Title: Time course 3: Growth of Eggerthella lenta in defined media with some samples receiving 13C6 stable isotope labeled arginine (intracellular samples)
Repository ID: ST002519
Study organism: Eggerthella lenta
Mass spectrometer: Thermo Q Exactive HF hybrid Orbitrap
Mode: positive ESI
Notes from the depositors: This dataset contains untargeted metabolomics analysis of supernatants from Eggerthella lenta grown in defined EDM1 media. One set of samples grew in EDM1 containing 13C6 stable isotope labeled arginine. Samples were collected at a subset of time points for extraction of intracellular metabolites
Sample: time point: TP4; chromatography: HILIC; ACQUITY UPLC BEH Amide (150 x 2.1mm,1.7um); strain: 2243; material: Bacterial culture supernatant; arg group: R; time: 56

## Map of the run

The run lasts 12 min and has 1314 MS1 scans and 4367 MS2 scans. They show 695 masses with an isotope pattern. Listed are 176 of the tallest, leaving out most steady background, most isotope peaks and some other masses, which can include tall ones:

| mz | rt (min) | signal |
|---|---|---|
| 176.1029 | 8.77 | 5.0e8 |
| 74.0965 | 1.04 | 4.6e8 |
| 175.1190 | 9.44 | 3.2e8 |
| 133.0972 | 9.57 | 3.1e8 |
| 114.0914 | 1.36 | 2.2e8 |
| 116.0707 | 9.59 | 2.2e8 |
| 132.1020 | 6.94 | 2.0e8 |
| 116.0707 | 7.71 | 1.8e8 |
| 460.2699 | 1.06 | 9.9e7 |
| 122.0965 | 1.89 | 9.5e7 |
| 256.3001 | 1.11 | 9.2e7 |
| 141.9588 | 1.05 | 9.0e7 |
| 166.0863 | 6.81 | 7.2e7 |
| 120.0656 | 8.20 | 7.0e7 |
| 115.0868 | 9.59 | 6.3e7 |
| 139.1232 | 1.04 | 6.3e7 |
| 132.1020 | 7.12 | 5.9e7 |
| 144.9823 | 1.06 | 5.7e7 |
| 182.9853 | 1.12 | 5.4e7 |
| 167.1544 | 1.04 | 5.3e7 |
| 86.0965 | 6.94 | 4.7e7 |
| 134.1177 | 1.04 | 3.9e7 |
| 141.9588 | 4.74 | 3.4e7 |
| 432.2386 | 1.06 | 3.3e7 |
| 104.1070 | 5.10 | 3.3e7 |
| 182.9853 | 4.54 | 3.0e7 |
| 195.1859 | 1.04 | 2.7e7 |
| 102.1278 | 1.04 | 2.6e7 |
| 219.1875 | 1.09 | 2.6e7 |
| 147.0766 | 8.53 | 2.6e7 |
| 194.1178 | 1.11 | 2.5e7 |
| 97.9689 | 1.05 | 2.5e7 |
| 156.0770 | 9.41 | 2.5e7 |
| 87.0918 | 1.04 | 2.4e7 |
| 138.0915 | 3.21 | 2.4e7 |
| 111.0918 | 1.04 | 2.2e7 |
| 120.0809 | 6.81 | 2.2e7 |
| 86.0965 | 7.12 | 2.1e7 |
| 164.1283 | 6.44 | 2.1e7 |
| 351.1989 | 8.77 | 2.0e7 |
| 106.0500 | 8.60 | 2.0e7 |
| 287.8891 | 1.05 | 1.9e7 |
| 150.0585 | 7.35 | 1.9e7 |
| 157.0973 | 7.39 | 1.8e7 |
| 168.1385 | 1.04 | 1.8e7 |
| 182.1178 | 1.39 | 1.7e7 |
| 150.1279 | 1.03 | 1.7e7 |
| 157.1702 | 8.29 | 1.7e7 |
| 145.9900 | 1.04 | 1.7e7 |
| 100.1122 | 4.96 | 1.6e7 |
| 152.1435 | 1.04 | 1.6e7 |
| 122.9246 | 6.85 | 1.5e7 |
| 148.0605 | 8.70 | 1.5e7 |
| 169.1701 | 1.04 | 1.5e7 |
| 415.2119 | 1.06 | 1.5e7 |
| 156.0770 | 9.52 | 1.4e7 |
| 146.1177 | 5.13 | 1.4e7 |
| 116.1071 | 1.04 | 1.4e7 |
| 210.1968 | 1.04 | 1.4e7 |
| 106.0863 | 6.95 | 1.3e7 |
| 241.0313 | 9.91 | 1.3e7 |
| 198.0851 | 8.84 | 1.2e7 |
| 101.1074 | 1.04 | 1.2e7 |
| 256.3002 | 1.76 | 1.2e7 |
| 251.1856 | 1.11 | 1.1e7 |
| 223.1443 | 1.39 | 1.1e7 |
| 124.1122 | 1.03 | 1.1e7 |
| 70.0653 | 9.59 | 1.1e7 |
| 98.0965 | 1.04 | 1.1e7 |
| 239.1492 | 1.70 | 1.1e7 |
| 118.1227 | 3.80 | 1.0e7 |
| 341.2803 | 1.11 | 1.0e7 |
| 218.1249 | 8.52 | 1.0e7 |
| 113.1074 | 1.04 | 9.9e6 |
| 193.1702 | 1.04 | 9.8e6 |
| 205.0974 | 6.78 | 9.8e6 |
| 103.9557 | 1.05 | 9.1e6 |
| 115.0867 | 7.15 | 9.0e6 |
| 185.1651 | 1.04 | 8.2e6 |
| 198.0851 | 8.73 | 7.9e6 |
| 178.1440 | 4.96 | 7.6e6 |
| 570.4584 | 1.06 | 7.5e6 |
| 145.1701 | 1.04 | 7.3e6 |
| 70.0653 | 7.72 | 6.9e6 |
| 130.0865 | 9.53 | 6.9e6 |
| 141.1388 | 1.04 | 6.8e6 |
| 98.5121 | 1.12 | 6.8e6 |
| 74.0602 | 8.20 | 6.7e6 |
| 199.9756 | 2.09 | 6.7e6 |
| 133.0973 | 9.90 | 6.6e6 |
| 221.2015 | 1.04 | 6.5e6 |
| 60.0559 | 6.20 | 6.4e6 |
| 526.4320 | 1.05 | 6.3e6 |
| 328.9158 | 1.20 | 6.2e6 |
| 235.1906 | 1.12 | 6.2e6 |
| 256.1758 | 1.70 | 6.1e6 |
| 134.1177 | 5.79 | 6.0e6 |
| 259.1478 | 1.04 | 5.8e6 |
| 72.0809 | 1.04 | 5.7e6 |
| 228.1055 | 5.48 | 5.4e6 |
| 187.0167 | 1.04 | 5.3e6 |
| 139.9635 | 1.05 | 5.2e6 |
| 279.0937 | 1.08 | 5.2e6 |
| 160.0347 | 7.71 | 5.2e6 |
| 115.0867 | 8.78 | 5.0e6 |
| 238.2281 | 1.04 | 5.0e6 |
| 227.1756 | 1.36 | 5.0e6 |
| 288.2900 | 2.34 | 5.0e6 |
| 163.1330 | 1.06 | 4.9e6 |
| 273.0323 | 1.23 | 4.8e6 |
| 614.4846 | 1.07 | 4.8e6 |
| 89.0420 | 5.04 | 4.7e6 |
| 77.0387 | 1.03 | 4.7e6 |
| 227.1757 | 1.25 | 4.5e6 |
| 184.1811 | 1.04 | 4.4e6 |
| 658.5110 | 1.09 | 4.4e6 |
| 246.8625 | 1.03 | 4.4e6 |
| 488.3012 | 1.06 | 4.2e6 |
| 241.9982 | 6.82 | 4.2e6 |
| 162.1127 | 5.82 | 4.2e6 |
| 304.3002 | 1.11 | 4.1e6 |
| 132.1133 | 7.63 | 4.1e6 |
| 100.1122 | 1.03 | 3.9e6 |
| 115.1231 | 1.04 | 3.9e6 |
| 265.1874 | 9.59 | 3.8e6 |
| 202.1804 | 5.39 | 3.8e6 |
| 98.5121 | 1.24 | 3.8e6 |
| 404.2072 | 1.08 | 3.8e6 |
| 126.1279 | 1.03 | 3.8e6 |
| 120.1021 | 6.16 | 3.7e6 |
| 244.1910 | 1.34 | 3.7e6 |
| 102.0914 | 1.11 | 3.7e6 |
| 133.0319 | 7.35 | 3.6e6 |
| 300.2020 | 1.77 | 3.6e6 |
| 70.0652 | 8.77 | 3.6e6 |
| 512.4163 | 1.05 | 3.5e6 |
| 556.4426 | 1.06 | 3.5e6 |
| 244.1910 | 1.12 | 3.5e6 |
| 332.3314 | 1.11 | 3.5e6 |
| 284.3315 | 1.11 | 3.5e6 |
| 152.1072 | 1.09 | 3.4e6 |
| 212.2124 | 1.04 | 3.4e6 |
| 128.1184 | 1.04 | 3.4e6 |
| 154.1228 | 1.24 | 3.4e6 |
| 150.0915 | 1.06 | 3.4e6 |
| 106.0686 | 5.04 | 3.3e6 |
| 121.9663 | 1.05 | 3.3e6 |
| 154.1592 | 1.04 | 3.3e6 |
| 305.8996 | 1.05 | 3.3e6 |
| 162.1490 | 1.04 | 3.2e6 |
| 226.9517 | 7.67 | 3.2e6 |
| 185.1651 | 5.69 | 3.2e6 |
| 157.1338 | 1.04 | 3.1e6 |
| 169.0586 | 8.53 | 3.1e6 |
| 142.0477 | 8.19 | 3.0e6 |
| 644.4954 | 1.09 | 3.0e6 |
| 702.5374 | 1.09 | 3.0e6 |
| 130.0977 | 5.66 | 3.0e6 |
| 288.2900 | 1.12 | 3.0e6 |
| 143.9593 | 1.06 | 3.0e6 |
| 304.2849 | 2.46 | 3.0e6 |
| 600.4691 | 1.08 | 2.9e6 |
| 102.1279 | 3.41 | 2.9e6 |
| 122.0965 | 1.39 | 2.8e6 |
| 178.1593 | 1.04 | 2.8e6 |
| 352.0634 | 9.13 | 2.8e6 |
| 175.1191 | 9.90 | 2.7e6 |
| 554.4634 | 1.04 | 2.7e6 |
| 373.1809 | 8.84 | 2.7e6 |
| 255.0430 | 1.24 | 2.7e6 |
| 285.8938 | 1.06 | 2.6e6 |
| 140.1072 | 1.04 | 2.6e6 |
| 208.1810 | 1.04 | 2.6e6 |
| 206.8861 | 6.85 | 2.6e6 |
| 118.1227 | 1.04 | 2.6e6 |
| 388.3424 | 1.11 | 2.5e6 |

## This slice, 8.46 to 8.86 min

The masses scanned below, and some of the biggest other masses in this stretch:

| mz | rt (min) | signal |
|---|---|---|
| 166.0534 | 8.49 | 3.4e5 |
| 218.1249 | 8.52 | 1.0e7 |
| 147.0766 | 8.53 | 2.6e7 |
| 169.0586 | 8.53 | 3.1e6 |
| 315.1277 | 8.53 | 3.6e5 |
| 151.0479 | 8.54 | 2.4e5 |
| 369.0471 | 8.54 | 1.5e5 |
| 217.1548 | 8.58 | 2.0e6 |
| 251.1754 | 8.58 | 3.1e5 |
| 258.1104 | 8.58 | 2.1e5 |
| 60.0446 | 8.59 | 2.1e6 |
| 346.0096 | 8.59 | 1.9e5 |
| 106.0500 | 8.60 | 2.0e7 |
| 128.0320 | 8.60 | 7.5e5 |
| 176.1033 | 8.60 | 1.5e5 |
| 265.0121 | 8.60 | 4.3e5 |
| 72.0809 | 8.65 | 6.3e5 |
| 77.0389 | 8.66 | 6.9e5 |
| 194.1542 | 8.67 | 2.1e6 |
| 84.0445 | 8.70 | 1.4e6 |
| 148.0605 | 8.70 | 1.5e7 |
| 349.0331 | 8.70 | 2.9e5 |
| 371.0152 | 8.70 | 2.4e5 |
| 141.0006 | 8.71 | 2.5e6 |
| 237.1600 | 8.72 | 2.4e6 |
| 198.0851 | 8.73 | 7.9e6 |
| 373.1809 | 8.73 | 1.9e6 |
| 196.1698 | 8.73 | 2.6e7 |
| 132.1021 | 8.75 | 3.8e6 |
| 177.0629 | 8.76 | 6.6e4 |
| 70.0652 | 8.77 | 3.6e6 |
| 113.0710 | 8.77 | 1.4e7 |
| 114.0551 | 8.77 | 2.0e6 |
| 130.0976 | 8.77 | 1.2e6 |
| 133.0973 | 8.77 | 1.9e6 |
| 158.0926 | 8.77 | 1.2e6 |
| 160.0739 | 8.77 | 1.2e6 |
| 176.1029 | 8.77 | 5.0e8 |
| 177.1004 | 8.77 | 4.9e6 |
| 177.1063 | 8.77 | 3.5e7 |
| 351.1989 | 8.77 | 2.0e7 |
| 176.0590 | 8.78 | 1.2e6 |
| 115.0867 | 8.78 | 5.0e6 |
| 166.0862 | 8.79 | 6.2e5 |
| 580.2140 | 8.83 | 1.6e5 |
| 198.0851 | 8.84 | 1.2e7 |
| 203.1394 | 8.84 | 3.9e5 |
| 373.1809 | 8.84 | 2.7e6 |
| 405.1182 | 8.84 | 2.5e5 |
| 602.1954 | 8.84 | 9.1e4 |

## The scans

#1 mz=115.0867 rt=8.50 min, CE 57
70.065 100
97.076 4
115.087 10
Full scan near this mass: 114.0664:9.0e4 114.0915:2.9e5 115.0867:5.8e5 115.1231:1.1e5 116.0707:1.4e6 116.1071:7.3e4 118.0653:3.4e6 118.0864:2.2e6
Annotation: Ion formula C5H11N2O+; adduct and structure open. (p = 1.00).
Assigned peaks:
70.065 C4H8N+ loss of CH3NO
97.076 C5H9N2+ loss of H2O
115.087 C5H11N2O+ precursor
Structure candidates, most likely first:
3-aminopiperidin-2-one, NC1CCCNC1=O as [M+H]+ 0.34
Ornithine, NCCCC(N)C(=O)O as [M+H-H2O]+ 0.28
prolinamide, NC(=O)C1CCCN1 as [M+H]+ 0.07
other 0.31

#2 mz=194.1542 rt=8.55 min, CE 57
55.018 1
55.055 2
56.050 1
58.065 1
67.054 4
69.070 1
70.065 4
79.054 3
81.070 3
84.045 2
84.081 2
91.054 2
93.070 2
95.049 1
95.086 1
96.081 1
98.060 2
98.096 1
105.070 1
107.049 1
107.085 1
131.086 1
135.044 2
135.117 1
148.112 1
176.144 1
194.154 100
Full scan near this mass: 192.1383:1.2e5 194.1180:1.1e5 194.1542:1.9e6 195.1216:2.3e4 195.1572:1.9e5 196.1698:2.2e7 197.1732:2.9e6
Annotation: C12H20NO+; most likely C12H19NO as [M+H]+. No structure assigned. (p = 0.86).
Assigned peaks:
55.018 C3H3O+
55.055 C4H7+
56.050 C3H6N+
58.065 C3H8N+
67.054 C5H7+
69.070 C5H9+
70.065 C4H8N+
79.054 C6H7+
81.070 C6H9+
84.045 C4H6NO+
84.081 C5H10N+
91.054 C7H7+
93.070 C7H9+
95.049 C6H7O+ loss of C6H13N
95.086 C7H11+ loss of C5H9NO
96.081 C6H10N+ loss of C6H10O
98.060 C5H8NO+ loss of C7H12
98.096 C6H12N+ loss of C6H8O
105.070 C8H9+ loss of C4H11NO
107.049 C7H7O+ loss of C5H13N
107.085 C8H11+ loss of C4H9NO
131.086 C10H11+
135.117 C10H15+ loss of C2H5NO
148.112 C10H14N+ loss of C2H6O
176.144 C12H18N+ loss of H2O
194.154 C12H20NO+ precursor
Structure candidates for C12H19NO [M+H]+, most likely first:
1-azatricyclo[7.3.1.05,13]tridecan-2-one, O=C1CCC2CCCC3CCCN1C32 0.15
4-methyl-9-azatricyclo[7.3.0.03,5]dodecan-8-one, CC1C2CCC(=O)N3CCCC3CC12 0.06
C=CCC1CCCC(=O)N2CCCC12 0.05
other 0.74

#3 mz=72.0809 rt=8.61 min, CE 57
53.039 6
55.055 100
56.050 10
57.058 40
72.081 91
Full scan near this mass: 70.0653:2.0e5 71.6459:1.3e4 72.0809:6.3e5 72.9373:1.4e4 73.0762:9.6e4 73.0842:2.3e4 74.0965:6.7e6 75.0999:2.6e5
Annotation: C4H10N+; most likely C4H9N as [M+H]+. No structure assigned. (p = 0.91).
Assigned peaks:
55.055 C4H7+ loss of NH3
56.050 C3H6N+ loss of CH4
72.081 C4H10N+ precursor
Structure candidates, most likely first:
Pyrrolidine, C1CCNC1 as [M+H]+ 0.42
1-amino-2-methylpropan-2-ol, CC(C)(O)CN as [M+H-H2O]+ 0.05
other 0.53

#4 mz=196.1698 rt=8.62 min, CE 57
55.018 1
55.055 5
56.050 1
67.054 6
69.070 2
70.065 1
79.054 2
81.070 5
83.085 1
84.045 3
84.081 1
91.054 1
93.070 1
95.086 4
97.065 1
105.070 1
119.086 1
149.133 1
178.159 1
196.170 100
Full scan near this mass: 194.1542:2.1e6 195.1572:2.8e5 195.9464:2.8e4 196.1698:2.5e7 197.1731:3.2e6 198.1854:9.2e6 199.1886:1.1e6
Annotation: C12H22NO+; most likely C12H21NO as [M+H]+. No structure assigned. (p = 0.75).
Assigned peaks:
55.018 C3H3O+
55.055 C4H7+
56.050 C3H6N+
67.054 C5H7+
69.070 C5H9+
70.065 C4H8N+
79.054 C6H7+
81.070 C6H9+
83.085 C6H11+
84.045 C4H6NO+
84.081 C5H10N+
91.054 C7H7+
93.070 C7H9+
95.086 C7H11+
97.065 C6H9O+ loss of C6H13N
105.070 C8H9+
119.086 C9H11+
149.133 C11H17+ loss of CH5NO
178.159 C12H20N+ loss of H2O
196.170 C12H22NO+ precursor
Structure candidates for C12H21NO [M+H]+, most likely first:
5-[(E)-oct-1-enyl]pyrrolidin-2-one, CCCCCCC=CC1CCC(=O)N1 0.16
other 0.84

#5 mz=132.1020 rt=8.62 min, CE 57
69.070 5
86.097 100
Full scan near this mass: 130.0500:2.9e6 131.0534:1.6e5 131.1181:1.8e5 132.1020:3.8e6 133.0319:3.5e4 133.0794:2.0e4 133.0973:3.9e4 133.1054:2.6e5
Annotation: Tentatively Isoleucine, CCC(C)C(N)C(=O)O or a related isomer (C6H13NO2, [M+H]+). (p = 0.53).
Assigned peaks:
69.070 C5H9+ loss of CH5NO2
86.097 C5H12N+ loss of CH2O2

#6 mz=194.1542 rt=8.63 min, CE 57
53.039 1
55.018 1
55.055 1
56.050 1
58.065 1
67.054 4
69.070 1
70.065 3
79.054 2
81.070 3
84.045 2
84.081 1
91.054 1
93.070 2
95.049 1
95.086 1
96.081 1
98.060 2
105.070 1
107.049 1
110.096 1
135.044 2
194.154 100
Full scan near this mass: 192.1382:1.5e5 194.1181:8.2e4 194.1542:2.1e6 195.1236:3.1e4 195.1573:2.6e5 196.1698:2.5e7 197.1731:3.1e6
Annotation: C12H20NO+; most likely C12H19NO as [M+H]+. No structure assigned. (p = 0.86).
Assigned peaks:
53.039 C4H5+
55.018 C3H3O+
55.055 C4H7+
56.050 C3H6N+
58.065 C3H8N+
67.054 C5H7+
69.070 C5H9+
70.065 C4H8N+
79.054 C6H7+
81.070 C6H9+
84.045 C4H6NO+
84.081 C5H10N+
91.054 C7H7+
93.070 C7H9+
95.049 C6H7O+ loss of C6H13N
95.086 C7H11+ loss of C5H9NO
96.081 C6H10N+ loss of C6H10O
98.060 C5H8NO+ loss of C7H12
105.070 C8H9+ loss of C4H11NO
107.049 C7H7O+ loss of C5H13N
110.096 C7H12N+ loss of C5H8O
194.154 C12H20NO+ precursor
Structure candidates for C12H19NO [M+H]+, most likely first:
1-azatricyclo[7.3.1.05,13]tridecan-2-one, O=C1CCC2CCCC3CCCN1C32 0.15
4-methyl-9-azatricyclo[7.3.0.03,5]dodecan-8-one, CC1C2CCC(=O)N3CCCC3CC12 0.06
C=CCC1CCCC(=O)N2CCCC12 0.05
other 0.74

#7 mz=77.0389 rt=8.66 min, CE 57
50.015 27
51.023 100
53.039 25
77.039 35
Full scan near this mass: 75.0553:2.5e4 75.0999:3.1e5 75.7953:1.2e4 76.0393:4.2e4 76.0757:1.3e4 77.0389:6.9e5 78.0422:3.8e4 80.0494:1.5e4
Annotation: Ion formula C6H5+; adduct and structure open. May be an in-source fragment. (p = 0.91).
Assigned peaks:
50.015 C4H2+•
51.023 C4H3+ loss of C2H2
77.039 C6H5+ precursor

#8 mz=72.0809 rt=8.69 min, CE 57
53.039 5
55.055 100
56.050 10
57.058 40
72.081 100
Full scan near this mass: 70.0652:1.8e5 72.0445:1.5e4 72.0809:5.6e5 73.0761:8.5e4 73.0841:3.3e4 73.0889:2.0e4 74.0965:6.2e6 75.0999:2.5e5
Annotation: C4H10N+; most likely C4H9N as [M+H]+. No structure assigned. (p = 0.92).
Assigned peaks:
55.055 C4H7+ loss of NH3
56.050 C3H6N+ loss of CH4
72.081 C4H10N+ precursor
Structure candidates, most likely first:
Pyrrolidine, C1CCNC1 as [M+H]+ 0.42
1-amino-2-methylpropan-2-ol, CC(C)(O)CN as [M+H-H2O]+ 0.05
other 0.53

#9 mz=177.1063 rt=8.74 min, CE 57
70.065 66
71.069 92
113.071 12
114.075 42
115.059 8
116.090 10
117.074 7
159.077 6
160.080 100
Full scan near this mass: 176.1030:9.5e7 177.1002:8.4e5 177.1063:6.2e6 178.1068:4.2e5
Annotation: Ion formula C6H14N3O3+; adduct and structure open. The selected precursor is its M+1 isotope peak.

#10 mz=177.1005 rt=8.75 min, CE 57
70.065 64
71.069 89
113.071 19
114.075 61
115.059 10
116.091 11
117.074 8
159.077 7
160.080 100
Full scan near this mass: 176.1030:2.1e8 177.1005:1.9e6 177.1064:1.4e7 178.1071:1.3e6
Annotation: Fragments with one fitting formula: 113.071 C5H9N2O+, 70.065 C4H8N+. Formula: undetermined. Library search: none. The spectrum may be mixed.

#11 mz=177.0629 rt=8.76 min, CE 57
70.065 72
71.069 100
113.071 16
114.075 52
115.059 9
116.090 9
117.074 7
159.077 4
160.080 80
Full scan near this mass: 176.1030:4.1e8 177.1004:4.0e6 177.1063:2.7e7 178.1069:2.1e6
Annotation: Fragments with one fitting formula: 113.071 C5H9N2O+, 70.065 C4H8N+. Formula: undetermined. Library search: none. The spectrum may be mixed.

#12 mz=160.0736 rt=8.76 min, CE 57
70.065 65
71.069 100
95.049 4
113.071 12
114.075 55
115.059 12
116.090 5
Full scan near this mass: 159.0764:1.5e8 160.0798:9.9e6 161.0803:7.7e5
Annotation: Fragments with one fitting formula: 113.071 C5H9N2O+, 70.065 C4H8N+. Formula: undetermined. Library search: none. The spectrum may be mixed.

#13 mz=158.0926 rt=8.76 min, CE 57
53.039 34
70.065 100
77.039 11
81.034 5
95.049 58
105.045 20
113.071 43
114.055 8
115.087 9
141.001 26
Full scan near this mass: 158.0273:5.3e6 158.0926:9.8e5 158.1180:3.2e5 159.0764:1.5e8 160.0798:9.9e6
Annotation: C6H12N3O2+; most likely C6H11N3O2 as [M+H]+. No structure assigned. (p = 0.77) The spectrum may be mixed.
Assigned peaks:
53.039 C4H5+
70.065 C4H8N+ loss of C2H4N2O2
81.034 C5H5O+ loss of CH7N3O
105.045 C6H5N2+ loss of 2 H2O + NH3
113.071 C5H9N2O+ loss of CH3NO
114.055 C5H8NO2+ loss of CH4N2
115.087 C5H11N2O+ loss of HNCO

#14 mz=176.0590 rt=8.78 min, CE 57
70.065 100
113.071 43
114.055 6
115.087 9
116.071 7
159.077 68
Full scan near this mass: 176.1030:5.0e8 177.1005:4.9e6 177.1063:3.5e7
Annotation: Fragments with one fitting formula: 115.087 C5H11N2O+, 113.071 C5H9N2O+, 70.065 C4H8N+. Formula: undetermined. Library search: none. The spectrum may be mixed.

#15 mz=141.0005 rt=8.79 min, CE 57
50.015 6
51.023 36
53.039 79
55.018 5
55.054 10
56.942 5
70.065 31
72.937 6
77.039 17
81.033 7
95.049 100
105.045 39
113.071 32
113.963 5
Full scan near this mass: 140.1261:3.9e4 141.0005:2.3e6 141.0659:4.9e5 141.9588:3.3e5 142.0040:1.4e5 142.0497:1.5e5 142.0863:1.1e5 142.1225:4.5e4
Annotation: Fragments with one fitting formula: 81.033 C5H5O+, 77.039 C6H5+, 55.018 C3H3O+, 53.039 C4H5+, 51.023 C4H3+. Formula: undetermined. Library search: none.

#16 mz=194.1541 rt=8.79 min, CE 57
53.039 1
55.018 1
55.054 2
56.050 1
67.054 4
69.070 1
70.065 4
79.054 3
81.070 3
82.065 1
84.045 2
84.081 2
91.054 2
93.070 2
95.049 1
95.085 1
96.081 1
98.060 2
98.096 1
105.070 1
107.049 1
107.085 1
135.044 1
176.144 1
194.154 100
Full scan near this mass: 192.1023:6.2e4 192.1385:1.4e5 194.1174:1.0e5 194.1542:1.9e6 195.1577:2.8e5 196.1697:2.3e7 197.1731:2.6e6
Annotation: C12H20NO+; most likely C12H19NO as [M+H]+. No structure assigned. (p = 0.86).
Assigned peaks:
53.039 C4H5+
55.018 C3H3O+
55.054 C4H7+
56.050 C3H6N+
67.054 C5H7+
69.070 C5H9+
70.065 C4H8N+
79.054 C6H7+
81.070 C6H9+
82.065 C5H8N+
84.045 C4H6NO+
84.081 C5H10N+
91.054 C7H7+
93.070 C7H9+
95.049 C6H7O+ loss of C6H13N
95.085 C7H11+ loss of C5H9NO
96.081 C6H10N+ loss of C6H10O
98.060 C5H8NO+ loss of C7H12
98.096 C6H12N+ loss of C6H8O
105.070 C8H9+ loss of C4H11NO
107.049 C7H7O+ loss of C5H13N
107.085 C8H11+ loss of C4H9NO
176.144 C12H18N+ loss of H2O
194.154 C12H20NO+ precursor
Structure candidates for C12H19NO [M+H]+, most likely first:
1-azatricyclo[7.3.1.05,13]tridecan-2-one, O=C1CCC2CCCC3CCCN1C32 0.15
4-methyl-9-azatricyclo[7.3.0.03,5]dodecan-8-one, CC1C2CCC(=O)N3CCCC3CC12 0.06
C=CCC1CCCC(=O)N2CCCC12 0.05
other 0.74

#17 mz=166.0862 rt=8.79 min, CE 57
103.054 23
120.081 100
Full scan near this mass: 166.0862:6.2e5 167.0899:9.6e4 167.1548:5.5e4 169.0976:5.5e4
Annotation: Phenylalanine, C9H11NO2, [M+H]+, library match (level 2). SMILES NC(Cc1ccccc1)C(=O)O A positional isomer or stereoisomer could give the same spectrum.
Assigned peaks:
103.054 C8H7+ loss of CH5NO2
120.081 C8H10N+ loss of CH2O2

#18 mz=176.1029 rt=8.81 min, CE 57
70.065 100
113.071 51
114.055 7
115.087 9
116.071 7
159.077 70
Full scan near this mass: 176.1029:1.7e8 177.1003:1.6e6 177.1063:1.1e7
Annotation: Putatively Citrulline (C6H13N3O3, [M+H]+): NC(=O)NCCCC(N)C(=O)O.
Assigned peaks:
70.065 C4H8N+
113.071 C5H9N2O+ loss of CH5NO2
114.055 C5H8NO2+ loss of CH6N2O
115.087 C5H11N2O+ loss of CH3NO2
116.071 C5H10NO2+ (*CCCC(N)C(=O)O)
159.077 C6H11N2O3+ loss of NH3

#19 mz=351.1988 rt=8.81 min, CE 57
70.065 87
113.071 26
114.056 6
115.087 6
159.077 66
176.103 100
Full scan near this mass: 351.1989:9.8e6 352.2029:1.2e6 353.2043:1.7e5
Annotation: Appears at about the same time as scan 18, and the two masses fit one molecule, C6H13N3O3, as [M+H]+ there and [2M+H]+ here. That would make the ion C12H27N6O6+.
Assigned peaks:
70.065 C4H8N+
113.071 C5H9N2O+
114.056 C5H8NO2+
115.087 C5H11N2O+
159.077 C6H11N2O3+
176.103 C6H14N3O3+

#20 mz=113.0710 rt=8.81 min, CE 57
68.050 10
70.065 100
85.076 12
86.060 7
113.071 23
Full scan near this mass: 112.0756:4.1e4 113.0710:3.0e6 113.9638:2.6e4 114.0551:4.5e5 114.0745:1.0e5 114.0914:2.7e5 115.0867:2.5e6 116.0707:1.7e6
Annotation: Appears at about the same time as scan 18, which has this ion among its fragments, so it may be a piece formed before the scan. From this scan alone: Ion formula C5H9N2O+; adduct and structure open. May be an in-source fragment. (p = 1.00).
Assigned peaks:
68.050 C4H6N+ loss of CH3NO
70.065 C4H8N+ loss of HNCO
85.076 C4H9N2+ loss of CO
86.060 C4H8NO+ loss of HCN
113.071 C5H9N2O+ precursor

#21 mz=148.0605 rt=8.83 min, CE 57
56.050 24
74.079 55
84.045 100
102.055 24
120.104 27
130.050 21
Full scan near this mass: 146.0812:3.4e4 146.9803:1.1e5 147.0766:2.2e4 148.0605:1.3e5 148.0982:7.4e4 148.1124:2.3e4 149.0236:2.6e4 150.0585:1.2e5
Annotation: glutamic acid, NC(CCC(=O)O)C(=O)O; C5H9NO4, [M+H]+. No standard was run. (p = 0.90).
Assigned peaks:
56.050 C3H6N+ loss of C2H4O4
84.045 C4H6NO+ loss of CH2O2 + H2O
102.055 C4H8NO2+ loss of CH2O2
130.050 C5H8NO3+ loss of H2O
Structure candidates for C5H9NO4 [M+H]+, most likely first:
glutamic acid, NC(CCC(=O)O)C(=O)O 0.90
other 0.10

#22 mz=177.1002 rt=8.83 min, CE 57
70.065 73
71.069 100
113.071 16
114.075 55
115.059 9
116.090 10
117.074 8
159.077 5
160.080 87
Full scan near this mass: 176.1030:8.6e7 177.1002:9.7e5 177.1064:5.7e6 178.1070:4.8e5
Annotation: Fragments with one fitting formula: 113.071 C5H9N2O+, 70.065 C4H8N+. Formula: undetermined. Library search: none. The spectrum may be mixed.

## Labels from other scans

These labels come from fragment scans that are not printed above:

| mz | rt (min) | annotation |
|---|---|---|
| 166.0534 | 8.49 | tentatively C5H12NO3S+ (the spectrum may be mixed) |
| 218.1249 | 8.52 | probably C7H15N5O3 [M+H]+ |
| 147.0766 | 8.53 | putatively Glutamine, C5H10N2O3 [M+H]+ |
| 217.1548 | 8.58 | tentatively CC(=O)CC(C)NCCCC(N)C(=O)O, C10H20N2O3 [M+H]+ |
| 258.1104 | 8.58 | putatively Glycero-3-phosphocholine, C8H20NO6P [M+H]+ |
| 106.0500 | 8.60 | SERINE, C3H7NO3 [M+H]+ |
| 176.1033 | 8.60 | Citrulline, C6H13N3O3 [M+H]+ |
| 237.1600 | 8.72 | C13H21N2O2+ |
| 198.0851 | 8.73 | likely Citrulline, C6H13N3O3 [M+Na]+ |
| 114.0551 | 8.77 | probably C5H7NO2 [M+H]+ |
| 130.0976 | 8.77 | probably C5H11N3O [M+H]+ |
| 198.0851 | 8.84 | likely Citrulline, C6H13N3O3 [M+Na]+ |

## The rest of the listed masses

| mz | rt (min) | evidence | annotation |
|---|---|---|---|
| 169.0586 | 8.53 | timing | probably [M+Na]+ of the molecule that gives 147.0766 (putatively Glutamine) |
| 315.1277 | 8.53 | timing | probably [2M+Na]+ of the molecule that gives 147.0766 (putatively Glutamine) |
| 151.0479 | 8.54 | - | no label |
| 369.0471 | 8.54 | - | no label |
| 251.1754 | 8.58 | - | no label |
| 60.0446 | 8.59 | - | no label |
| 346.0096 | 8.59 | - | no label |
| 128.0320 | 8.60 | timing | probably [M+Na]+ of the molecule that gives 106.0500 (SERINE) |
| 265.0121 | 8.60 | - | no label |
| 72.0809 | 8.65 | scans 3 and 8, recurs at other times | probably C4H9N [M+H]+ (perhaps background, or a peak's tail) |
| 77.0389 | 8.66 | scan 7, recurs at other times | C6H5+ (perhaps background, or a peak's tail) |
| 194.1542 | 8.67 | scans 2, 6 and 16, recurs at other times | probably C12H19NO [M+H]+ (perhaps background, or a peak's tail) |
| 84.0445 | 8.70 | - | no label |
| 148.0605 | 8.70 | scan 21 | glutamic acid, C5H9NO4 [M+H]+ |
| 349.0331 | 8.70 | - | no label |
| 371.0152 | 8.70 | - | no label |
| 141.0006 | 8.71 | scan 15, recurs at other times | no label (perhaps background, or a peak's tail) |
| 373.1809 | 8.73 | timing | probably [2M+Na]+ of the molecule that gives 198.0851 (likely Citrulline) |
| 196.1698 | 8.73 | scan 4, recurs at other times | probably C12H21NO [M+H]+ (perhaps background, or a peak's tail) |
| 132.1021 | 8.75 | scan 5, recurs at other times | tentatively Isoleucine or an isomer, C6H13NO2 [M+H]+ (perhaps background, or a peak's tail) |
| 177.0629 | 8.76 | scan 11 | no label |
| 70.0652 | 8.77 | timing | probably an in-source fragment of the molecule that gives 176.1029 (putatively Citrulline) |
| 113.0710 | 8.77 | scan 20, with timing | C5H9N2O+, probably an in-source fragment of the molecule that gives 176.1029 (putatively Citrulline) |
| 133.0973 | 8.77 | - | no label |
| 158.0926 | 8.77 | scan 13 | probably C6H11N3O2 [M+H]+ (the spectrum may be mixed) |
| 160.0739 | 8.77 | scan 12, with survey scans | probably an isotope peak of 159.0765 |
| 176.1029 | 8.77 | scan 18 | putatively Citrulline, C6H13N3O3 [M+H]+ |
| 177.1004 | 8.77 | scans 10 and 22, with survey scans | probably an isotope peak of 176.1029 |
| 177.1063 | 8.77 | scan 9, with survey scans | probably an isotope peak of 176.1029 |
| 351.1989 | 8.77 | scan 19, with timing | probably [2M+H]+ of the molecule that gives 176.1029 (putatively Citrulline) |
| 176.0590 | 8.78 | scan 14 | no label |
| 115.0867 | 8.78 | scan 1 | C5H11N2O+ |
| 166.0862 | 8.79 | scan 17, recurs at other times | putatively Phenylalanine, C9H11NO2 [M+H]+ (perhaps background, or a peak's tail) |
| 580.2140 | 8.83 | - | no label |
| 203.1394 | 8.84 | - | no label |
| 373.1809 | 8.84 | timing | probably [2M+Na]+ of the molecule that gives 198.0851 (likely Citrulline) |
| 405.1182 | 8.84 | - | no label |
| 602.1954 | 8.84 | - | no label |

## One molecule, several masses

- At 8.53 min, 3 masses probably come from one molecule, putatively Glutamine (C5H10N2O3): 147.0766 [M+H]+, 169.0586 [M+Na]+ and 315.1277 [2M+Na]+.
- At 8.60 min, 2 masses probably come from one molecule, SERINE (C3H7NO3): 106.0500 [M+H]+ and 128.0320 [M+Na]+.
- At 8.73 min, 2 masses probably come from one molecule, likely Citrulline (C6H13N3O3): 198.0851 [M+Na]+ and 373.1809 [2M+Na]+.
- At 8.77 min, 4 masses probably come from one molecule, putatively Citrulline (C6H13N3O3): 176.1029 [M+H]+, 351.1989 [2M+H]+, 70.0652 fragment and 113.0710 fragment.
- At 8.84 min, 2 masses probably come from one molecule, likely Citrulline (C6H13N3O3): 198.0851 [M+Na]+ and 373.1809 [2M+Na]+.